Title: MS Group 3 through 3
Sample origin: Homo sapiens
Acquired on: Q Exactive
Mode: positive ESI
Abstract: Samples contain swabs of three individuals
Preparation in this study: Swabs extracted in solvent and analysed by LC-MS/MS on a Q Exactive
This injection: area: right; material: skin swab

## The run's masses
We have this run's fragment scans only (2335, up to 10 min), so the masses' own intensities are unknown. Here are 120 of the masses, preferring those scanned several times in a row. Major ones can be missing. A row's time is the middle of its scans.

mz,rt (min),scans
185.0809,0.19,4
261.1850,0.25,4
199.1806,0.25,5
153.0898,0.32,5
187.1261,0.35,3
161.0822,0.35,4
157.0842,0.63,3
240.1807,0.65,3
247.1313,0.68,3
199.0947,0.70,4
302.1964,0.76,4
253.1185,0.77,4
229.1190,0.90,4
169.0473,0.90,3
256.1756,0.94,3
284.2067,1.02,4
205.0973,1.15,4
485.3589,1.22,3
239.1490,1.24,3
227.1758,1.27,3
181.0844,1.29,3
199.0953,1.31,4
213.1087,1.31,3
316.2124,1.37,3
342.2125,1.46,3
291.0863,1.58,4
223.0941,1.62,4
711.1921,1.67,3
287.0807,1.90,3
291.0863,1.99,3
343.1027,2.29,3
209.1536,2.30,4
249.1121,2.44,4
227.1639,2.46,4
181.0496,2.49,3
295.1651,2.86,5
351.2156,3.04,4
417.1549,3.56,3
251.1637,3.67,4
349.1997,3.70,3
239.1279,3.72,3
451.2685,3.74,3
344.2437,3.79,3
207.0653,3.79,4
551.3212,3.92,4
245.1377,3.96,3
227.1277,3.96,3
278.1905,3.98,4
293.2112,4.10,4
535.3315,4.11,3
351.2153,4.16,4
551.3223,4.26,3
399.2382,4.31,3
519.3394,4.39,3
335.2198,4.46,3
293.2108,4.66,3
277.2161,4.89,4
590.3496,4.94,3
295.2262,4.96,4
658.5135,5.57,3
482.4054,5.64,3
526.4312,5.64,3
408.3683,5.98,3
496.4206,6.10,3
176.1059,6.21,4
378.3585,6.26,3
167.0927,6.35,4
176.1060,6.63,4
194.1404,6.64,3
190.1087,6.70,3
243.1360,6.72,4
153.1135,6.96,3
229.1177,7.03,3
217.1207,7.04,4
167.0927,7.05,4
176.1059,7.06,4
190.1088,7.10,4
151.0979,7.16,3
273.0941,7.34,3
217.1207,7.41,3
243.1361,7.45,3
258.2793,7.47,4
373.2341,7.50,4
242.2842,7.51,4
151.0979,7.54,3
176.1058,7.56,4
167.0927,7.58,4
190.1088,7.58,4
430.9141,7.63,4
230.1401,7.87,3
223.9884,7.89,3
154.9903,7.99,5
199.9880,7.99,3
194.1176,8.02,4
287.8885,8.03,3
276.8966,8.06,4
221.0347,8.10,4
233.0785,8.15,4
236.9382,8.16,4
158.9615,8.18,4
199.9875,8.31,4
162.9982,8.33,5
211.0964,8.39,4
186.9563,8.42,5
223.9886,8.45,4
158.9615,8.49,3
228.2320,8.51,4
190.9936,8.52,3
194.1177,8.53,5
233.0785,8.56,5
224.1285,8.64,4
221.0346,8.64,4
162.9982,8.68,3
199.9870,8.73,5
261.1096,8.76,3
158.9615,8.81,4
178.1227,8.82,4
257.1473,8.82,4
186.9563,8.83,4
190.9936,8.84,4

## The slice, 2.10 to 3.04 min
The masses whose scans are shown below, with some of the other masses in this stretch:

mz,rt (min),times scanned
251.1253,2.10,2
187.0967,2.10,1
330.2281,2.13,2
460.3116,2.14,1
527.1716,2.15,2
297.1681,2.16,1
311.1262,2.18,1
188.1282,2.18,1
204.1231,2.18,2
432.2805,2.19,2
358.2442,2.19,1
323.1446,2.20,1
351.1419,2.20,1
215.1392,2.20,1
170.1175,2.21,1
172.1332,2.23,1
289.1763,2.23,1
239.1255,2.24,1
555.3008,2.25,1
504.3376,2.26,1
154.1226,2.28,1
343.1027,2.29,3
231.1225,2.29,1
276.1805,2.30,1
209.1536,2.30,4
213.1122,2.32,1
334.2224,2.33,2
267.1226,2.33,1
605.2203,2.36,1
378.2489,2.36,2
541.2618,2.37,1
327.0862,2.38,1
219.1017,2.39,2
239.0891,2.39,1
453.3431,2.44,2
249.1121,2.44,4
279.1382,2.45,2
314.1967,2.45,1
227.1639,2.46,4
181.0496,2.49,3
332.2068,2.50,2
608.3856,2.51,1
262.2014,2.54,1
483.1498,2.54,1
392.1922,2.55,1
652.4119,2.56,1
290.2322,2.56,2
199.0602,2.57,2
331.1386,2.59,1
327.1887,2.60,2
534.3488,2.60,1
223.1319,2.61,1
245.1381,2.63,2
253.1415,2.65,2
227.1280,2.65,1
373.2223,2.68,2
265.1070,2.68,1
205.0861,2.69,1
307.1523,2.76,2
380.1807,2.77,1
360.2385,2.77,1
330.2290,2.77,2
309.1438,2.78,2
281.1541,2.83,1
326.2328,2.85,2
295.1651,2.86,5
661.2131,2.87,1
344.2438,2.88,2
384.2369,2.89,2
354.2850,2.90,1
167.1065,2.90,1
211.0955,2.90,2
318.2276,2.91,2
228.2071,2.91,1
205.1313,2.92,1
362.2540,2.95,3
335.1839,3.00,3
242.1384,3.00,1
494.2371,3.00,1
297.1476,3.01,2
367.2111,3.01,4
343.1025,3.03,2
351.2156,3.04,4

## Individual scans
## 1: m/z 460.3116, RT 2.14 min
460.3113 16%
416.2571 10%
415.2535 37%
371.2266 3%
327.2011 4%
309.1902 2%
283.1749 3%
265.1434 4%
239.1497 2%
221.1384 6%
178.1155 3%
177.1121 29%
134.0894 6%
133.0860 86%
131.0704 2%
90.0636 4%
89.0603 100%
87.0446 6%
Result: Tentatively PEG-10EO, CCOCCOCCOCCOCCOCCOCCOCCOCCOCCO (C20H42O10, [M+NH4]+). Estimated probability 0.55.
Assigned peaks: 87.0446: C4H7O2+; 89.0603: C4H9O2+; 133.0860: C6H13O3+; 177.1121: C8H17O4+; 221.1384: C10H21O5+; 415.2535: C18H39O10+ loss of C2H7N; 460.3113: C20H46NO10+ (precursor)
Ranked candidates for C20H42O10 [M+NH4]+: PEG-10EO, CCOCCOCCOCCOCCOCCOCCOCCOCCOCCO, p=55%; something else, p=45%

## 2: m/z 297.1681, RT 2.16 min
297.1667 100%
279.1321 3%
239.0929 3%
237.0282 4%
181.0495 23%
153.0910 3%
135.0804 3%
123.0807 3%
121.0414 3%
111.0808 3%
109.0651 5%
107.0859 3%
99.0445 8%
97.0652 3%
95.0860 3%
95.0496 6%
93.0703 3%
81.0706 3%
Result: Tentative composition C14H26NaO5+. Estimated probability 0.68.
Assigned peaks: 81.0706: C6H9+; 93.0703: C7H9+; 95.0496: C6H7O+; 95.0860: C7H11+; 97.0652: C6H9O+; 99.0445: C5H7O2+; 107.0859: C8H11+; 109.0651: C7H9O+; 111.0808: C7H11O+; 135.0804: C9H11O+; 153.0910: C9H13O2+; 297.1667: C14H26NaO5+ (precursor)

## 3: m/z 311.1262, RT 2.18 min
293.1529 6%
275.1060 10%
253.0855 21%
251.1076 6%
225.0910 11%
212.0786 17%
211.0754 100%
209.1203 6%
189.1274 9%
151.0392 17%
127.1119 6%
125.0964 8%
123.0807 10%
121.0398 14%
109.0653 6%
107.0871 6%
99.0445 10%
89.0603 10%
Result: Mass differences fit 2 H2O to 275.1060. By mass alone: 127.1119 C8H15O+, 109.0653 C7H9O+, 99.0445 C5H7O2+, 89.0603 C4H9O2+. No formula scored well. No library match.

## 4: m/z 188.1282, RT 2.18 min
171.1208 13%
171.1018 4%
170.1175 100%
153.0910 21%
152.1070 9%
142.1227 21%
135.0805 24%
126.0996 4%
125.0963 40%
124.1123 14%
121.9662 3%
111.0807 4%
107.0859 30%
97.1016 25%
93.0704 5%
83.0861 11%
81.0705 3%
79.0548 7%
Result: Ion formula C9H18NO3+; adduct and structure open. Estimated probability 1.00.
Assigned peaks: 79.0548: C6H7+; 83.0861: C6H11+; 93.0704: C7H9+; 97.1016: C7H13+ loss of C2H5NO3; 107.0859: C8H11+; 124.1123: C8H14N+ loss of CH2O2 + H2O; 135.0805: C9H11O+ loss of 2 H2O + NH3; 142.1227: C8H16NO+ loss of CH2O2; 152.1070: C9H14NO+ loss of 2 H2O; 153.0910: C9H13O2+ loss of H2O + NH3; 170.1175: C9H16NO2+ loss of H2O

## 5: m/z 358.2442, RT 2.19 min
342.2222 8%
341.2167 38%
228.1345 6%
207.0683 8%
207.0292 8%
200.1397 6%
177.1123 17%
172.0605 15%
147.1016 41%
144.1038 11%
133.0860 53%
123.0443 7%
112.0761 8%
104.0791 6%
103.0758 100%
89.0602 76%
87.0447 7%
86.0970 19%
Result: [M+NH4]+ of C15H32O8, probably COCCOCCOCCOCCOCCOCCOCCO. Estimated probability 0.74. Likely class: Organooxygen compounds.
Assigned peaks: 87.0447: C4H7O2+; 89.0602: C4H9O2+; 103.0758: C5H11O2+ (piece *CCOCCOC); 123.0443: C7H7O2+; 133.0860: C6H13O3+; 147.1016: C7H15O3+ (piece *CCOCCOCCOC); 172.0605: C7H10NO4+; 177.1123: C8H17O4+; 341.2167: C15H33O8+ loss of NH3
Ranked candidates for C15H32O8 [M+NH4]+: COCCOCCOCCOCCOCCOCCOCCO, p=74%; something else, p=26%

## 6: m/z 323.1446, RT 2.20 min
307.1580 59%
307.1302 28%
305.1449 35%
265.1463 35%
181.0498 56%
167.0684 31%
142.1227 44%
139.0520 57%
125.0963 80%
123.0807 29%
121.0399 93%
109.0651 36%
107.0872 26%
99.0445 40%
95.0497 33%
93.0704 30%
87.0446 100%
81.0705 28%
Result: By mass alone: 109.0651 C7H9O+, 99.0445 C5H7O2+, 95.0497 C6H7O+, 93.0704 C7H9+, 87.0446 C4H7O2+, 81.0705 C6H9+. No formula scored well. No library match.

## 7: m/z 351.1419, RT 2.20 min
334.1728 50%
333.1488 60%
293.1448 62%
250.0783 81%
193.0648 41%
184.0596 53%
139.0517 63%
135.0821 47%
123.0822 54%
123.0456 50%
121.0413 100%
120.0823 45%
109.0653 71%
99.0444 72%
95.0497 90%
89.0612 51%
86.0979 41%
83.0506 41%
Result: By mass alone: 109.0653 C7H9O+, 99.0444 C5H7O2+, 95.0497 C6H7O+. No formula scored well. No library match.

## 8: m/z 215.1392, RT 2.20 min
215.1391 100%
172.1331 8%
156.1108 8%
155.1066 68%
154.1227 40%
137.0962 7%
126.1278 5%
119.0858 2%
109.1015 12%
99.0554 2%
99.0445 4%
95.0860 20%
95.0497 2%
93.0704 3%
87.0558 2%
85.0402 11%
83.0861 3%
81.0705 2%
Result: Tentative composition C10H19N2O3+. Estimated probability 0.83.
Assigned peaks: 83.0861: C6H11+; 85.0402: C3H5N2O+; 93.0704: C7H9+; 95.0860: C7H11+; 99.0445: C5H7O2+; 109.1015: C8H13+; 126.1278: C8H16N+ loss of C2H3NO3; 137.0962: C9H13O+ loss of CH6N2O2; 154.1227: C9H16NO+ loss of CH3NO2; 155.1066: C9H15O2+ loss of CH4N2O; 172.1331: C9H18NO2+ loss of HNCO; 215.1391: C10H19N2O3+ (precursor)

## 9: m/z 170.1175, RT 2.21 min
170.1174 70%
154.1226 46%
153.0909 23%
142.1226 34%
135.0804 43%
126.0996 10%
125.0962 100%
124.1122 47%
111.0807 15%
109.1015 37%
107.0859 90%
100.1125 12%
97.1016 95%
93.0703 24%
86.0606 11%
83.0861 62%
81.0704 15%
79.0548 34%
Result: Ion formula C9H16NO2+; adduct and structure open. Estimated probability 1.00.
Assigned peaks: 79.0548: C6H7+ loss of C3H9NO2; 81.0704: C6H9+ loss of C3H7NO2; 83.0861: C6H11+ loss of C3H5NO2; 86.0606: C4H8NO+ loss of C5H8O; 93.0703: C7H9+ loss of C2H7NO2; 97.1016: C7H13+ loss of C2H3NO2; 100.1125: C6H14N+ loss of C3H2O2; 107.0859: C8H11+ loss of CH5NO2; 109.1015: C8H13+ loss of CH3NO2; 111.0807: C7H11O+ loss of C2H5NO; 124.1122: C8H14N+ loss of CH2O2; 135.0804: C9H11O+ loss of H2O + NH3; 142.1226: C8H16NO+ loss of CO; 153.0909: C9H13O2+ loss of NH3; 170.1174: C9H16NO2+ (precursor)

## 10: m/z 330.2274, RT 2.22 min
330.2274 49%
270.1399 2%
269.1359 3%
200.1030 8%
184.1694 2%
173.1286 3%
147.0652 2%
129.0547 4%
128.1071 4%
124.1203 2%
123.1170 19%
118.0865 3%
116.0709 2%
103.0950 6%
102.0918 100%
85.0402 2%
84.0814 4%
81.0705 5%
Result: Ion C17H32NO5+, likely [M+H]+ of C17H31NO5; structure open. Estimated probability 0.90. Likely class: Fatty Acyls.
Assigned peaks: 81.0705: C6H9+; 102.0918: C5H12NO+; 123.1170: C9H15+; 129.0547: C6H9O3+; 330.2274: C17H32NO5+ (precursor)
Ranked candidates for C17H31NO5 [M+H]+: CCOC(=O)CCC(=O)OC1CC(C)(C)N(CCO)C(C)(C)C1 (in silico), p=20%; CCOC(=O)CCC(=O)OC(C)N1C(C)(C)CC(O)CC1(C)C, p=3%; something else, p=77%

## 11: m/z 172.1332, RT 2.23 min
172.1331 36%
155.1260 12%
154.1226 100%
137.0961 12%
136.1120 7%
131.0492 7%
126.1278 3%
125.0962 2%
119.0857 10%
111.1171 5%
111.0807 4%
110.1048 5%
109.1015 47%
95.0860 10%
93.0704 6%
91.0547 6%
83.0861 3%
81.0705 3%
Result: Ion formula C9H18NO2+; adduct and structure open. Estimated probability 1.00.
Assigned peaks: 91.0547: C7H7+; 93.0704: C7H9+; 95.0860: C7H11+ loss of C2H7NO2; 109.1015: C8H13+ loss of CH5NO2; 111.0807: C7H11O+ loss of C2H7NO; 111.1171: C8H15+ loss of CH3NO2; 119.0857: C9H11+ loss of 2 H2O + NH3; 136.1120: C9H14N+ loss of 2 H2O; 137.0961: C9H13O+ loss of H2O + NH3; 154.1226: C9H16NO+ loss of H2O; 172.1331: C9H18NO2+ (precursor)

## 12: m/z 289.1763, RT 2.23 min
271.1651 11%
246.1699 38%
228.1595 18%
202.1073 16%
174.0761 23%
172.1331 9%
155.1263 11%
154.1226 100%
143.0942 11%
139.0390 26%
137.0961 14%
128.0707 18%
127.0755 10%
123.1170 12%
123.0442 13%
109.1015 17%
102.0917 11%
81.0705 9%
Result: Ion C13H25N2O5+, likely [M+H]+ of C13H24N2O5; structure open. Estimated probability 0.77.
Assigned peaks: 81.0705: C6H9+; 102.0917: C5H12NO+; 109.1015: C8H13+; 123.0442: C7H7O2+; 123.1170: C9H15+; 127.0755: C7H11O2+; 128.0707: C6H10NO2+; 137.0961: C9H13O+; 139.0390: C7H7O3+; 154.1226: C9H16NO+; 172.1331: C9H18NO2+; 174.0761: C7H12NO4+; 202.1073: C9H16NO4+ loss of C4H9NO; 228.1595: C12H22NO3+ loss of CH3NO2; 246.1699: C12H24NO4+ loss of HNCO; 271.1651: C13H23N2O4+ loss of H2O

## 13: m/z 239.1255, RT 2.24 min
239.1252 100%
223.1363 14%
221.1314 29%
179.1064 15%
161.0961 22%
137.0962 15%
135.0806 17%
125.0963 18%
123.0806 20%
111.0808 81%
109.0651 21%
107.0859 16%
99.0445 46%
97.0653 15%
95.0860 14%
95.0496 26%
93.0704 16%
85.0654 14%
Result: Ion formula C11H20NaO4+; adduct and structure open. This ion alone may not settle the call. Estimated probability 0.93.
Assigned peaks: 85.0654: C5H9O+; 93.0704: C7H9+; 95.0496: C6H7O+; 95.0860: C7H11+; 97.0653: C6H9O+; 99.0445: C5H7O2+; 107.0859: C8H11+; 109.0651: C7H9O+; 111.0808: C7H11O+; 135.0806: C9H11O+; 137.0962: C9H13O+; 161.0961: C11H13O+; 179.1064: C11H15O2+; 239.1252: C11H20NaO4+ (precursor)

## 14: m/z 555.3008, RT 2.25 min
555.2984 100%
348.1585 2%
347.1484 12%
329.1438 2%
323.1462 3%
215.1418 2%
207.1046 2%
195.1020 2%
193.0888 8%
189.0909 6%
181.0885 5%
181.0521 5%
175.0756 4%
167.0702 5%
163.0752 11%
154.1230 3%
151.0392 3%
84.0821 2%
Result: By mass alone: 154.1230 C9H16NO+. No formula scored well. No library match.

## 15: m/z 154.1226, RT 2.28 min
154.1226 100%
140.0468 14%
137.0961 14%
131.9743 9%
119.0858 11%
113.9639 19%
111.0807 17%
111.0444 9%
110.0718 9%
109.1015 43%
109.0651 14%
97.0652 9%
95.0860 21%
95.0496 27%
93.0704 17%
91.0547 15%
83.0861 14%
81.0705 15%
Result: Ion formula C9H16NO+; adduct and structure open. Estimated probability 0.96.
Assigned peaks: 81.0705: C6H9+ loss of C3H7NO; 83.0861: C6H11+ loss of C3H5NO; 91.0547: C7H7+; 93.0704: C7H9+ loss of C2H7NO; 95.0496: C6H7O+ loss of C3H9N; 95.0860: C7H11+ loss of C2H5NO; 97.0652: C6H9O+ loss of C3H7N; 109.0651: C7H9O+ loss of C2H7N; 109.1015: C8H13+ loss of CH3NO; 111.0807: C7H11O+ loss of C2H5N; 119.0858: C9H11+ loss of H2O + NH3; 137.0961: C9H13O+ loss of NH3; 154.1226: C9H16NO+ (precursor)

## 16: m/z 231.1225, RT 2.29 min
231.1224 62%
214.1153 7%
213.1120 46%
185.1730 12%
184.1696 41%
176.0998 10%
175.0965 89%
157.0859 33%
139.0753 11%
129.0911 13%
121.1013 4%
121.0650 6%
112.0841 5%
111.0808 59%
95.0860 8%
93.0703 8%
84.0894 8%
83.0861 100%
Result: Ion C11H19O5+, likely [M+H]+ of C11H18O5; structure open. Estimated probability 0.81.
Assigned peaks: 83.0861: C6H11+; 93.0703: C7H9+; 95.0860: C7H11+; 111.0808: C7H11O+; 121.0650: C8H9O+; 121.1013: C9H13+; 129.0911: C7H13O2+; 139.0753: C8H11O2+ loss of C3H8O3; 157.0859: C8H13O3+ loss of C3H6O2; 175.0965: C8H15O4+ loss of C3H4O; 213.1120: C11H17O4+ loss of H2O; 231.1224: C11H19O5+ (precursor)
Ranked candidates for C11H18O5 [M+H]+: 8-(oxiran-2-ylmethoxy)-8-oxooctanoic acid, O=C(O)CCCCCCC(=O)OCC1CO1, p=23%; something else, p=77%

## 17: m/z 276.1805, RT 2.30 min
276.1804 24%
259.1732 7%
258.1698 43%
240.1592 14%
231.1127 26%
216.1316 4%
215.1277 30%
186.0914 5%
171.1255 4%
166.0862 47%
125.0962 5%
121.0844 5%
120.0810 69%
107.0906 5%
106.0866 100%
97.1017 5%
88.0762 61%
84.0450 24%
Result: Ion C13H26NO5+, likely [M+H]+ of C13H25NO5; structure open. Estimated probability 0.96.
Assigned peaks: 84.0450: C4H6NO+; 88.0762: C4H10NO+; 97.1017: C7H13+; 106.0866: C4H12NO2+; 120.0810: C8H10N+; 215.1277: C11H19O4+ loss of C2H7NO; 240.1592: C13H22NO3+ loss of 2 H2O; 258.1698: C13H24NO4+ loss of H2O; 276.1804: C13H26NO5+ (precursor)
Ranked candidates for C13H25NO5 [M+H]+: O=C(O)CCCCCCCC(=O)N(CCO)CCO (in silico), p=6%; O=C(O)CCCCCCCC(=O)OCCNCCO (in silico), p=5%; something else, p=89%

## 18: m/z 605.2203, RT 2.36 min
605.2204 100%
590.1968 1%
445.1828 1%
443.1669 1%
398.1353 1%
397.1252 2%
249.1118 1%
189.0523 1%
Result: [M+Na]+ of C28H38O13; probably Lyoniresinol 9'-glucoside, COc1cc(C2c3c(cc(OC)c(O)c3OC)CC(CO)C2COC2OC(CO)C(O)C(O)C2O)cc(OC)c1O or a near isomer. Estimated probability 0.79. Likely class: Lignan glycosides.
Assigned peaks: 189.0523: C9H10NaO3+; 249.1118: C14H17O4+; 397.1252: C20H22NaO7+; 398.1353: C20H23NaO7+•; 443.1669: C22H28NaO8+; 445.1828: C22H30NaO8+; 590.1968: C27H35NaO13+•; 605.2204: C28H38NaO13+ (precursor)

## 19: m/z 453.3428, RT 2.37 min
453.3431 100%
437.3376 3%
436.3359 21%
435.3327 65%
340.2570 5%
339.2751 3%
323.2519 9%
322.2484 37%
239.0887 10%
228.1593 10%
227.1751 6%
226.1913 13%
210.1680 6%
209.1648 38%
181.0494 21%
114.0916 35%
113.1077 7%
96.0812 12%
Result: Ion formula C24H45N4O4+; adduct and structure open. Estimated probability 0.99. Likely class: Lactams.
Assigned peaks: 96.0812: C6H10N+; 113.1077: C6H13N2+; 114.0916: C6H12NO+; 181.0494: C9H9O4+; 209.1648: C12H21N2O+; 226.1913: C12H24N3O+; 227.1751: C12H23N2O2+; 228.1593: C12H22NO3+; 322.2484: C18H32N3O2+; 339.2751: C18H35N4O2+; 435.3327: C24H43N4O3+ loss of H2O; 453.3431: C24H45N4O4+ (precursor)

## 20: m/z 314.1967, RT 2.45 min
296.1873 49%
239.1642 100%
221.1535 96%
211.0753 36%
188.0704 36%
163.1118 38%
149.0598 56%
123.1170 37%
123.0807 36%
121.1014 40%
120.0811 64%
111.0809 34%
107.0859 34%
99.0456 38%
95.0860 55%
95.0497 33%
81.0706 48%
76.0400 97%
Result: Ion C16H28NO5+, likely [M+H]+ of C16H27NO5; structure open. Estimated probability 0.84.
Assigned peaks: 76.0400: C2H6NO2+; 81.0706: C6H9+; 95.0497: C6H7O+; 95.0860: C7H11+; 107.0859: C8H11+; 111.0809: C7H11O+; 120.0811: C8H10N+; 121.1014: C9H13+; 123.1170: C9H15+; 149.0598: C9H9O2+; 163.1118: C11H15O+; 221.1535: C14H21O2+ loss of C2H7NO3; 239.1642: C14H23O3+ loss of C2H5NO2; 296.1873: C16H26NO4+ loss of H2O

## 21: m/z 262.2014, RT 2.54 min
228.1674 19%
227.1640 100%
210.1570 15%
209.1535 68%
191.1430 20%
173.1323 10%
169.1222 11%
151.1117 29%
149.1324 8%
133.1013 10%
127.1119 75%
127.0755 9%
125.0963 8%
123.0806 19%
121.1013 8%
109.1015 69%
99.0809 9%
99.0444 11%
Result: Ion C13H28NO4+, likely [M+NH4]+ of C13H24O4; structure open. Estimated probability 0.99.
Assigned peaks: 99.0444: C5H7O2+; 99.0809: C6H11O+; 109.1015: C8H13+; 121.1013: C9H13+; 127.0755: C7H11O2+; 127.1119: C8H15O+; 133.1013: C10H13+; 149.1324: C11H17+; 151.1117: C10H15O+; 169.1222: C10H17O2+; 173.1323: C13H17+; 191.1430: C13H19O+; 209.1535: C13H21O2+ loss of 2 H2O + NH3; 227.1640: C13H23O3+ loss of H2O + NH3
Ranked candidates for C13H24O4 [M+NH4]+: CC(=O)CCC(O)C1(C)CCC(C(C)(C)O)O1, p=11%; something else, p=89%

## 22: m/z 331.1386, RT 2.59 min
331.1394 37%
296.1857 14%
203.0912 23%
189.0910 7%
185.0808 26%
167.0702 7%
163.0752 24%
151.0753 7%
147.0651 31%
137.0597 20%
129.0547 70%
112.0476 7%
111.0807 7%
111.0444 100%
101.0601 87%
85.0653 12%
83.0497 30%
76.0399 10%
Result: Tentative composition C15H23O8+. Estimated probability 0.59.
Assigned peaks: 83.0497: C5H7O+; 85.0653: C5H9O+; 101.0601: C5H9O2+; 111.0444: C6H7O2+; 111.0807: C7H11O+; 129.0547: C6H9O3+; 137.0597: C8H9O2+; 147.0651: C6H11O4+; 151.0753: C9H11O2+; 163.0752: C10H11O2+; 167.0702: C9H11O3+; 185.0808: C9H13O4+; 189.0910: C12H13O2+; 203.0912: C9H15O5+; 331.1394: C15H23O8+ (precursor)

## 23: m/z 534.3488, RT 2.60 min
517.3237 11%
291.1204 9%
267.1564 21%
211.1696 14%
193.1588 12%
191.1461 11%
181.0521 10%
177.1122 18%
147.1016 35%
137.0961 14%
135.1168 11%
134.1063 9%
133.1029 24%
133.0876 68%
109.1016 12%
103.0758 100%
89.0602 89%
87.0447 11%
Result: Ion C23H52NO12+, likely [M+NH4]+ of C23H48O12; structure open. Estimated probability 0.99. Likely class: Organooxygen compounds.
Assigned peaks: 87.0447: C4H7O2+; 89.0602: C4H9O2+; 103.0758: C5H11O2+; 109.1016: C8H13+; 135.1168: C10H15+; 137.0961: C9H13O+; 147.1016: C7H15O3+; 177.1122: C8H17O4+; 181.0521: C12H7NO+•; 193.1588: C13H21O+; 211.1696: C13H23O2+; 517.3237: C23H49O12+ loss of NH3
Ranked candidates for C23H48O12 [M+NH4]+: COCCOCCOCCOCCOCCOCCOCCOCCOCCOCCOCCO, p=47%; something else, p=53%

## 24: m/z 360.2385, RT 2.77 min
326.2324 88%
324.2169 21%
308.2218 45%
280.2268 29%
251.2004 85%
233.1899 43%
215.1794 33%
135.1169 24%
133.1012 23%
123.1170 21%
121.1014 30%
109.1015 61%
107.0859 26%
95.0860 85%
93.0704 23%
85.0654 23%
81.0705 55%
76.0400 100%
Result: Ion C18H34NO6+, likely [M+H]+ of C18H33NO6; structure open. Estimated probability 0.95.
Assigned peaks: 76.0400: C2H6NO2+; 81.0705: C6H9+; 85.0654: C5H9O+; 93.0704: C7H9+; 95.0860: C7H11+; 107.0859: C8H11+; 109.1015: C8H13+; 121.1014: C9H13+; 123.1170: C9H15+; 133.1012: C10H13+; 135.1169: C10H15+; 215.1794: C16H23+; 233.1899: C16H25O+; 251.2004: C16H27O2+; 280.2268: C17H30NO2+ loss of CH4O4; 324.2169: C18H30NO4+ loss of 2 H2O

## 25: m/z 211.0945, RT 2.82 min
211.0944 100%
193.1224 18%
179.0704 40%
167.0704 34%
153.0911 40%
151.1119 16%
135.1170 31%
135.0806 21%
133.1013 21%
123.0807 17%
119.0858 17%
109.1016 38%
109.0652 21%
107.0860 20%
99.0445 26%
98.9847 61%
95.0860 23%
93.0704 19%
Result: Ion C9H16NaO4+, likely [M+Na]+ of C9H16O4; structure open. This ion alone may not settle the call. Estimated probability 0.91.
Assigned peaks: 93.0704: C7H9+; 95.0860: C7H11+; 99.0445: C5H7O2+; 107.0860: C8H11+; 109.0652: C7H9O+; 109.1016: C8H13+; 119.0858: C9H11+; 135.0806: C9H11O+; 153.0911: C9H13O2+; 211.0944: C9H16NaO4+ (precursor)

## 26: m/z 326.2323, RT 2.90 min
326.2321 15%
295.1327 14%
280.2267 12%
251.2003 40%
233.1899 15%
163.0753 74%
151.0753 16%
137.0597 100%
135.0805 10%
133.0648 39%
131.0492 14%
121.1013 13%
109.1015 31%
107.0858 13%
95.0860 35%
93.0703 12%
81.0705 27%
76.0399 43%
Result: Ion formula C18H32NO4+; adduct and structure open. Estimated probability 0.98.
Assigned peaks: 81.0705: C6H9+; 93.0703: C7H9+; 95.0860: C7H11+; 107.0858: C8H11+; 109.1015: C8H13+; 121.1013: C9H13+; 131.0492: C9H7O+; 133.0648: C9H9O+; 135.0805: C9H11O+; 137.0597: C8H9O2+; 151.0753: C9H11O2+; 163.0753: C10H11O2+; 233.1899: C16H25O+ loss of C2H7NO3; 251.2003: C16H27O2+ loss of C2H5NO2; 280.2267: C17H30NO2+ loss of CH2O2; 326.2321: C18H32NO4+ (precursor)

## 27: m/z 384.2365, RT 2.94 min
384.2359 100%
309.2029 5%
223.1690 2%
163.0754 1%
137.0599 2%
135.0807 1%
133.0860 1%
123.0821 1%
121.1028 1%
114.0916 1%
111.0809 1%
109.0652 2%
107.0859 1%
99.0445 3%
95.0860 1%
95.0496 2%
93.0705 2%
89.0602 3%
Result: Ion C18H35NNaO6+, likely [M+Na]+ of C18H35NO6; structure open. This ion alone may not settle the call. Estimated probability 0.91.
Assigned peaks: 89.0602: C4H9O2+; 93.0705: C7H9+; 95.0496: C6H7O+; 95.0860: C7H11+; 99.0445: C5H7O2+; 107.0859: C8H11+; 109.0652: C7H9O+; 111.0809: C7H11O+; 114.0916: C6H12NO+; 133.0860: C6H13O3+; 135.0807: C9H11O+; 137.0599: C8H9O2+; 163.0754: C10H11O2+; 223.1690: C14H23O2+; 309.2029: C16H30NaO4+ loss of C2H5NO2; 384.2359: C18H35NNaO6+ (precursor)

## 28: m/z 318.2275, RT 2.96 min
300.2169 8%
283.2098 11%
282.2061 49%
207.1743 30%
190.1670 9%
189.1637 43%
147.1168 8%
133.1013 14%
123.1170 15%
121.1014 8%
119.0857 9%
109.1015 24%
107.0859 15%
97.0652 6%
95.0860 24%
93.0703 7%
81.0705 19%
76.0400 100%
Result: Ion C16H32NO5+, likely [M+H]+ of C16H31NO5; structure open. Estimated probability 0.98.
Assigned peaks: 76.0400: C2H6NO2+; 81.0705: C6H9+; 93.0703: C7H9+; 95.0860: C7H11+; 97.0652: C6H9O+; 107.0859: C8H11+; 109.1015: C8H13+; 119.0857: C9H11+; 121.1014: C9H13+; 123.1170: C9H15+; 133.1013: C10H13+; 147.1168: C11H15+; 189.1637: C14H21+; 207.1743: C14H23O+; 282.2061: C16H28NO3+ loss of 2 H2O; 300.2169: C16H30NO4+ loss of H2O

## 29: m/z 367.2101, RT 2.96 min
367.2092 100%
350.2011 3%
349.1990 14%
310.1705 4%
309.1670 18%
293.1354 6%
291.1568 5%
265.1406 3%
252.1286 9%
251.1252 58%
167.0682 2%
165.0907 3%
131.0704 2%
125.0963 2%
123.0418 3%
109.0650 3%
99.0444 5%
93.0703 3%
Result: Ion formula C18H32NaO6+; adduct and structure open. This ion alone may not settle the call. Estimated probability 0.97.
Assigned peaks: 93.0703: C7H9+; 99.0444: C5H7O2+; 109.0650: C7H9O+; 123.0418: C5H8NaO2+; 131.0704: C6H11O3+; 165.0907: C10H13O2+; 167.0682: C7H12NaO3+; 251.1252: C12H20NaO4+; 265.1406: C13H22NaO4+; 291.1568: C15H24NaO4+ loss of C3H8O2; 293.1354: C14H22NaO5+ loss of C4H10O; 309.1670: C15H26NaO5+ loss of C3H6O; 349.1990: C18H30NaO5+ loss of H2O; 367.2092: C18H32NaO6+ (precursor)

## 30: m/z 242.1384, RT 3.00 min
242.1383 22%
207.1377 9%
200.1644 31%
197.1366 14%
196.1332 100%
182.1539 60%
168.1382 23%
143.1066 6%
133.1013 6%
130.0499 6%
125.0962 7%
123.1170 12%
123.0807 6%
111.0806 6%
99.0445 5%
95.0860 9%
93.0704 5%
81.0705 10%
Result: Ion C12H20NO4+, likely [M+H]+ of C12H19NO4; structure open. Estimated probability 0.78.
Assigned peaks: 81.0705: C6H9+; 93.0704: C7H9+; 95.0860: C7H11+; 99.0445: C5H7O2+; 111.0806: C7H11O+; 123.1170: C9H15+; 130.0499: C5H8NO3+; 133.1013: C10H13+; 143.1066: C8H15O2+ loss of C4H5NO2; 168.1382: C10H18NO+ loss of C2H2O3; 196.1332: C11H18NO2+ loss of CH2O2; 242.1383: C12H20NO4+ (precursor)
Ranked candidates for C12H19NO4 [M+H]+: CCC(C)(C)C(=O)C(=O)N1CCCC1C(=O)O, p=7%; CCCCCCC(=O)N1C(=O)CCC1C(=O)O (in silico), p=4%; something else, p=89%

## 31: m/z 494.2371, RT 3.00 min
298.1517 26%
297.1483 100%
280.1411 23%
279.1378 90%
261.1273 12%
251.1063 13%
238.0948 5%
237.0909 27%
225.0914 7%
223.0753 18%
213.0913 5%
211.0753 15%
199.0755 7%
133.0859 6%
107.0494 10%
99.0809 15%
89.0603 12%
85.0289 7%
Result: Ion C25H36NO9+, likely [M+NH4]+ of C25H32O9; structure open. Estimated probability 1.00.
Assigned peaks: 85.0289: C4H5O2+; 89.0603: C4H9O2+; 99.0809: C6H11O+; 107.0494: C7H7O+; 133.0859: C6H13O3+; 199.0755: C13H11O2+; 211.0753: C14H11O2+; 213.0913: C14H13O2+; 223.0753: C15H11O2+; 225.0914: C15H13O2+; 237.0909: C16H13O2+; 251.1063: C17H15O2+; 261.1273: C19H17O+; 297.1483: C19H21O3+

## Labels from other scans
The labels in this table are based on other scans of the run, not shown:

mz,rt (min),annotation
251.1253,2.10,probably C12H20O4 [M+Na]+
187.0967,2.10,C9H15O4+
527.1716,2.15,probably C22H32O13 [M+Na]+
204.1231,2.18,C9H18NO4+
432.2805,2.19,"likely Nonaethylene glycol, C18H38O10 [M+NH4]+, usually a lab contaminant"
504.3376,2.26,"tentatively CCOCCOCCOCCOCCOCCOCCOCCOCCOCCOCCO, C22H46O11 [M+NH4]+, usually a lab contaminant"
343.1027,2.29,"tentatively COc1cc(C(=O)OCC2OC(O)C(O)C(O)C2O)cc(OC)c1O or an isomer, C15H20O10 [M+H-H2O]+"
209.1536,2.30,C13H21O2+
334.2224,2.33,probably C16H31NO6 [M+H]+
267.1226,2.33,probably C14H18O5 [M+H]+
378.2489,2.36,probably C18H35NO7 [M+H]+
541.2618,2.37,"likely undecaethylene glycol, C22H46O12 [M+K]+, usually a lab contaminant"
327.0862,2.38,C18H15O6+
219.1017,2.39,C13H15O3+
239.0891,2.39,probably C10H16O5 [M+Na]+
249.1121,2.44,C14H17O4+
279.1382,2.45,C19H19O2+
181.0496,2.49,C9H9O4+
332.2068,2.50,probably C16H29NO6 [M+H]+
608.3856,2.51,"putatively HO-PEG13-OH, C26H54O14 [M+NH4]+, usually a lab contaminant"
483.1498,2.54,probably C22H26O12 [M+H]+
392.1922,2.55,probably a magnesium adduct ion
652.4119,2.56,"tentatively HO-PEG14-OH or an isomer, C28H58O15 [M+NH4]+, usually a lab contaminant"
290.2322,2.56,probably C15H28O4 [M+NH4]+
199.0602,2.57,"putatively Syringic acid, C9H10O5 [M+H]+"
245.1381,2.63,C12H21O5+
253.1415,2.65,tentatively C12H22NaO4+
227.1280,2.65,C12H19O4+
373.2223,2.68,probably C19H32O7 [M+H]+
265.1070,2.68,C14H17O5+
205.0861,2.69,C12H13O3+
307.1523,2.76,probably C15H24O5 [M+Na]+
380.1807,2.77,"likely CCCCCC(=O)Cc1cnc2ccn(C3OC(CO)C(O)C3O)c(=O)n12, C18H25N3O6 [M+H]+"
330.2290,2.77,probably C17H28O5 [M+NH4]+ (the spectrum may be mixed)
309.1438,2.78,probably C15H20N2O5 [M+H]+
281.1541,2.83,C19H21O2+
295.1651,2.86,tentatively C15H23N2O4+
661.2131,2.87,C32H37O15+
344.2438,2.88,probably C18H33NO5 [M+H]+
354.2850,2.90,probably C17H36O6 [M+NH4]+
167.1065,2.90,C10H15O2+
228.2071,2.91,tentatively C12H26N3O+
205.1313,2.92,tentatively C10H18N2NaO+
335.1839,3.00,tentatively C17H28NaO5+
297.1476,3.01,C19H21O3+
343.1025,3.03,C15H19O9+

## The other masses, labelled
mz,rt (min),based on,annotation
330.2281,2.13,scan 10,probably C17H31NO5 [M+H]+
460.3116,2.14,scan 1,"tentatively PEG-10EO, C20H42O10 [M+NH4]+, usually a lab contaminant"
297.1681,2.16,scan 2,tentatively C14H26NaO5+
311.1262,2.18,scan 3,no label
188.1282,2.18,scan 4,C9H18NO3+
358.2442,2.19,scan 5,"likely COCCOCCOCCOCCOCCOCCOCCO, C15H32O8 [M+NH4]+, usually a lab contaminant"
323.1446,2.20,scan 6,no label
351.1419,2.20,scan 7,no label
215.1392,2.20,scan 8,tentatively C10H19N2O3+
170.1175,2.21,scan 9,C9H16NO2+
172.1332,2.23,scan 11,C9H18NO2+
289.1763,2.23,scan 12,probably C13H24N2O5 [M+H]+
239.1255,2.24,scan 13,probably C11H20NaO4+
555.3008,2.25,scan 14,no label
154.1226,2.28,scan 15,C9H16NO+
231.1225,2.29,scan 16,probably C11H18O5 [M+H]+
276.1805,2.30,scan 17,probably C13H25NO5 [M+H]+
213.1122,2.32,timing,probably [M+H-H2O]+ of the molecule that gives 231.1225 (C11H18O5)
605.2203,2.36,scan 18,"likely Lyoniresinol 9'-glucoside or an isomer, C28H38O13 [M+Na]+"
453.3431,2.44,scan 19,C24H45N4O4+
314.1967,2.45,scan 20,probably C16H27NO5 [M+H]+
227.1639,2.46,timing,probably [M+H-H2O]+ of the molecule that gives 262.2014 (C13H24O4)
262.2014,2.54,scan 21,probably C13H24O4 [M+NH4]+
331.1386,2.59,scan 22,tentatively C15H23O8+
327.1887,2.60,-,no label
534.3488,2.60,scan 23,probably C23H48O12 [M+NH4]+
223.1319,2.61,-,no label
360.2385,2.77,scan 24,probably C18H33NO6 [M+H]+
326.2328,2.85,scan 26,C18H32NO4+
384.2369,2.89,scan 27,probably C18H35NO6 [M+Na]+
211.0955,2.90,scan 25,probably C9H16O4 [M+Na]+
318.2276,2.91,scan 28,probably C16H31NO5 [M+H]+
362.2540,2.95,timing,probably [M+H]+ of the molecule that gives 384.2369 (C18H35NO6)
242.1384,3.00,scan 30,probably C12H19NO4 [M+H]+
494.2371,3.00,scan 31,probably C25H32O9 [M+NH4]+
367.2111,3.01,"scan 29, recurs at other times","probably C18H32NaO6+ (perhaps background, or a peak's tail)"
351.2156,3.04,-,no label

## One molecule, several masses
- At 2.29 min, 2 masses probably come from one molecule, C11H18O5: 231.1225 [M+H]+ and 213.1122 [M+H-H2O]+.
- At 2.54 min, 2 masses probably come from one molecule, C13H24O4: 262.2014 [M+NH4]+ and 227.1639 [M+H-H2O]+.
- At 2.89 min, 2 masses probably come from one molecule, C18H35NO6: 384.2369 [M+Na]+ and 362.2540 [M+H]+.